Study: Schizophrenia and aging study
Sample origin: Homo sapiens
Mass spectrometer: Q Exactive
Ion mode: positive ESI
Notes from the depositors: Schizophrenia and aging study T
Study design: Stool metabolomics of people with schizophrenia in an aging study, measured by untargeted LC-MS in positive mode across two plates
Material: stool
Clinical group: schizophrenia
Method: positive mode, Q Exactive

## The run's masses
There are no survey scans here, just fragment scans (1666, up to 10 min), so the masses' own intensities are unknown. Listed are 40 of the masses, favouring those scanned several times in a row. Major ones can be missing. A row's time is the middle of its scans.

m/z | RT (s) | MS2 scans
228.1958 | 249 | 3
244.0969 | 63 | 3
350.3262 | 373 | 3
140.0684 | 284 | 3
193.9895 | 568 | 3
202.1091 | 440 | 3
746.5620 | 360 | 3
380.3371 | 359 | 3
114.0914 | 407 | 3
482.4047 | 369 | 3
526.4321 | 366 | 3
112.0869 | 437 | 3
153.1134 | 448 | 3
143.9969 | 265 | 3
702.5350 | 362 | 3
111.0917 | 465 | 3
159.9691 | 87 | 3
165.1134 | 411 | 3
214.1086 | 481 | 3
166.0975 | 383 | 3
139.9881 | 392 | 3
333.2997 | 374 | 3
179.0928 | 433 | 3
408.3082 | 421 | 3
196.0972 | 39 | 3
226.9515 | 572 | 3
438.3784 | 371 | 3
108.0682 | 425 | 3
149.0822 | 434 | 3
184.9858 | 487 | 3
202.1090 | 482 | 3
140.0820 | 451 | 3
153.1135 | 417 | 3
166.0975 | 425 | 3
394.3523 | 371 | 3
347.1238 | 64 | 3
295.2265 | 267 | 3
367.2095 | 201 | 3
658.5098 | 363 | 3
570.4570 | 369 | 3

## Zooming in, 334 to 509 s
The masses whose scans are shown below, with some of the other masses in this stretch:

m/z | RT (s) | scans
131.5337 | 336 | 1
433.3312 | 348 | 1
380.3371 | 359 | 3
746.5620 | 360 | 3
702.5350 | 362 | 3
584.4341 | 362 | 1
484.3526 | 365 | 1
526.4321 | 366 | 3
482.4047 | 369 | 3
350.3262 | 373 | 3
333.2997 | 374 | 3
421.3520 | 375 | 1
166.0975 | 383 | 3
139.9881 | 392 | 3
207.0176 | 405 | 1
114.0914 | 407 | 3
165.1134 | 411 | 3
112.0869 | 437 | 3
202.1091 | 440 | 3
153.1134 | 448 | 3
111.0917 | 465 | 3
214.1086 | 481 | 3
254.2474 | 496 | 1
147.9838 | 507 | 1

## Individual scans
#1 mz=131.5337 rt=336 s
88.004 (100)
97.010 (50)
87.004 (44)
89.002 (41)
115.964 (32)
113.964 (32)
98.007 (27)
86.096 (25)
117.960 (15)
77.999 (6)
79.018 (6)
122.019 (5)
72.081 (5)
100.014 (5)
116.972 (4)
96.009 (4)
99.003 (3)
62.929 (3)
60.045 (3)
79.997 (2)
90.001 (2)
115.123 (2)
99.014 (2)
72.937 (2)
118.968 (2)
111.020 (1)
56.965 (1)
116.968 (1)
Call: Formula: undetermined. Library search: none.

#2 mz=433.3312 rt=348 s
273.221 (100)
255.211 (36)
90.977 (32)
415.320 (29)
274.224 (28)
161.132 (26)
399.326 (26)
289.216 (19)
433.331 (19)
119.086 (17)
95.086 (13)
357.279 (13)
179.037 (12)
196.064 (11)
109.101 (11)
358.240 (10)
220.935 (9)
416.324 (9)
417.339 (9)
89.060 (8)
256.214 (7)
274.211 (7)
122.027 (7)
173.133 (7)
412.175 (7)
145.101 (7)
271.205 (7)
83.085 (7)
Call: C27H45O4+; most likely C27H44O4 as [M+H]+. No structure assigned.
Annotated peaks: 83.085 C6H11+; 95.086 C7H11+; 109.101 C8H13+; 119.086 C9H11+; 145.101 C11H13+; 161.132 C12H17+; 173.133 C13H17+; 255.211 C19H27+ (C8H18O4 lost); 271.205 C19H27O+ (C8H18O3 lost); 273.221 C19H29O+ (C8H16O3 lost); 289.216 C19H29O2+ (C8H16O2 lost); 357.279 C24H37O2+ (C3H8O2 lost); 415.320 C27H43O3+ (H2O lost); 433.331 C27H45O4+ precursor
Chance of each structure for C27H44O4 [M+H]+: Barbourgenin, CC1C2C(CC3C4CCC5CC(O)CCC5(C)C4CCC32C)OC12CCC(CO)CO2: 5%; CC1COC(C2(O)OC3CC4C5CCC6CC(O)CCC6(C)C5CCC4(C)C3C2C)C1: 5%; something else: 90%

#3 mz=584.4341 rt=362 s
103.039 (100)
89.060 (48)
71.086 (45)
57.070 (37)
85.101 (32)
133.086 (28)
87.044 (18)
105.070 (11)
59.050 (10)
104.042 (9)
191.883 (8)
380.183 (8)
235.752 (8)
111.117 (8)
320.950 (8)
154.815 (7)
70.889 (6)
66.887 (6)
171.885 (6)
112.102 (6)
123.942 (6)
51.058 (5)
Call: Tentatively CCCCCCCCCCCCCOCCOCCOCCOCCOCCOCCOCCOCC(=O)O or a related isomer (C29H58O10, [M+NH4]+).
Annotated peaks: 57.070 C4H9+; 59.050 C3H7O+; 71.086 C5H11+; 85.101 C6H13+; 87.044 C4H7O2+; 89.060 C4H9O2+; 103.039 C4H7O3+; 105.070 C8H9+; 111.117 C8H15+; 133.086 C6H13O3+
Chance of each structure for C29H58O10 [M+NH4]+: CCCCCCCCCCCCCOCCOCCOCCOCCOCCOCCOCCOCC(=O)O: 41%; CCCCCCCCCCCCOCCOCCOCCOCCOCCOCCOCCOCC(=O)OC: 5%; CCCCCCCCCOCCOCCOCCOCCOCCOCCOCCOCC(=O)OC(C)(C)C (in silico): 4%; something else: 50%

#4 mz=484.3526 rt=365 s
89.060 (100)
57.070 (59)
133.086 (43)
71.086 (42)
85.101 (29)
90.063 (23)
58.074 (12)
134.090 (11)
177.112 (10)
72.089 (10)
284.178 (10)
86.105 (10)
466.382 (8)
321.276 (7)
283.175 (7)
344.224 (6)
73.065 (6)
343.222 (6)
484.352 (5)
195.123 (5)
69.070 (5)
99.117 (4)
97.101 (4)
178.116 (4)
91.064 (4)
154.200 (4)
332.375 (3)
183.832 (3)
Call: By mass alone: 133.086 C6H13O3+, 89.060 C4H9O2+, 85.101 C6H13+, 73.065 C4H9O+, 71.086 C5H11+, 57.070 C4H9+. Commonly read as 133.086 (polyethylene glycol unit), 89.060 (polyethylene glycol unit), though other structures fit. Formula: undetermined. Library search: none.

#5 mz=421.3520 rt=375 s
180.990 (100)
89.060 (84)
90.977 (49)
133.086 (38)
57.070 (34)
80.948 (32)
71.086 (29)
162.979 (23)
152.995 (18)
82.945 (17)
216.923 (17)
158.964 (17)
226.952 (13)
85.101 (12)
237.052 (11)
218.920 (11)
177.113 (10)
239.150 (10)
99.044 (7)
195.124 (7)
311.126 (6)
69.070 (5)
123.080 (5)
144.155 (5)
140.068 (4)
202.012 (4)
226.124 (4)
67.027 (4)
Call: C23H49O6+; most likely C23H48O6 as [M+H]+. No structure assigned. Much of the strong signal is not assigned to this ion.

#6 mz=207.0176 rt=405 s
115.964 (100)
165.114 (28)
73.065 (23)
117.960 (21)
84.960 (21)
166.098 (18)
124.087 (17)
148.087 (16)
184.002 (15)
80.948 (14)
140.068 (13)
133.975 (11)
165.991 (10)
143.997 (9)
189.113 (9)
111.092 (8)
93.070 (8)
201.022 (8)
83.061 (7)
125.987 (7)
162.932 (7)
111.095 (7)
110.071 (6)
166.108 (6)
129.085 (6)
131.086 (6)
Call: Reads as inorganic or metal-containing ion. A better scan would help confirm this.

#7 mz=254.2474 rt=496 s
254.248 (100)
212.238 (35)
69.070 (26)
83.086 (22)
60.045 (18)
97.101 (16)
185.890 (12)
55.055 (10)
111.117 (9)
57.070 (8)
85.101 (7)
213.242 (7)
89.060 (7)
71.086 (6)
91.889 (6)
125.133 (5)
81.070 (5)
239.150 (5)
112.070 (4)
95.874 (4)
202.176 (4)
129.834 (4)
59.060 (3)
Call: C16H32NO+; most likely C16H31NO as [M+H]+. No structure assigned.
Annotated peaks: 55.055 C4H7+ (C12H25NO lost); 57.070 C4H9+ (C12H23NO lost); 60.045 C2H6NO+ (C14H26 lost); 69.070 C5H9+ (C11H23NO lost); 71.086 C5H11+ (C11H21NO lost); 81.070 C6H9+ (C10H23NO lost); 83.086 C6H11+ (C10H21NO lost); 85.101 C6H13+ (C10H19NO lost); 97.101 C7H13+ (C9H19NO lost); 111.117 C8H15+ (C8H17NO lost); 125.133 C9H17+ (C7H15NO lost); 212.238 C14H30N+ (C2H2O lost); 254.248 C16H32NO+ precursor

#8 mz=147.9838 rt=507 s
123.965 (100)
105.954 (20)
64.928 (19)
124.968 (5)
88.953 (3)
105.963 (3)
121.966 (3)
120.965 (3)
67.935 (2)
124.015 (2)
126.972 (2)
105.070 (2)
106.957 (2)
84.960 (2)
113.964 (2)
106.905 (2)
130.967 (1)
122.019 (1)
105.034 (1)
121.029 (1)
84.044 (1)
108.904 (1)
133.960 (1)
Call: Reads as inorganic or metal-containing ion.

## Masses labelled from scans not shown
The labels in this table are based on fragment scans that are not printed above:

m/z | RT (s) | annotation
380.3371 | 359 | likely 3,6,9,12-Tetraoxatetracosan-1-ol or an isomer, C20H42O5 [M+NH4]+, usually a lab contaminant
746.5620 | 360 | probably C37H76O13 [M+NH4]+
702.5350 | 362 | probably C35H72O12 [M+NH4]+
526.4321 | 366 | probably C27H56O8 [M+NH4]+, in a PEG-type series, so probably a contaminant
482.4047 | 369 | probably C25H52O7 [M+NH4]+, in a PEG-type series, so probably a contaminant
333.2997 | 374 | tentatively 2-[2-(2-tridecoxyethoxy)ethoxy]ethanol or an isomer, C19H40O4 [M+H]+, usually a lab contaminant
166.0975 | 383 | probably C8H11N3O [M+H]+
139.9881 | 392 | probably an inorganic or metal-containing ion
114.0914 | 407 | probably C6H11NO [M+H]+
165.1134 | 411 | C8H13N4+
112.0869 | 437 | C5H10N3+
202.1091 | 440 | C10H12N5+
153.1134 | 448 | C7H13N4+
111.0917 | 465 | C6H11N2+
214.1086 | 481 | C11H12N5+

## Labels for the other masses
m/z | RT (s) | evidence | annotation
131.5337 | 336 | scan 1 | no label
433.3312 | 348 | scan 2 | probably C27H44O4 [M+H]+
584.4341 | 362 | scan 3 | tentatively CCCCCCCCCCCCCOCCOCCOCCOCCOCCOCCOCCOCC(=O)O or an isomer, C29H58O10 [M+NH4]+, usually a lab contaminant
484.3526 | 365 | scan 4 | no label
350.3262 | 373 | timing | probably [M+NH4]+ of the molecule that gives 333.2997 (tentatively 2-[2-(2-tridecoxyethoxy)ethoxy]ethanol or an isomer), usually a lab contaminant
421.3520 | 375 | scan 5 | probably C23H48O6 [M+H]+ (the spectrum may be mixed)
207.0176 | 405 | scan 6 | probably an inorganic or metal-containing ion
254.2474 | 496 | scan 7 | probably C16H31NO [M+H]+
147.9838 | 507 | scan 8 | probably an inorganic or metal-containing ion

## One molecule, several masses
- At 374 s, 2 masses probably come from one molecule, tentatively 2-[2-(2-tridecoxyethoxy)ethoxy]ethanol or an isomer (C19H40O4), usually a lab contaminant: 333.2997 [M+H]+ and 350.3262 [M+NH4]+.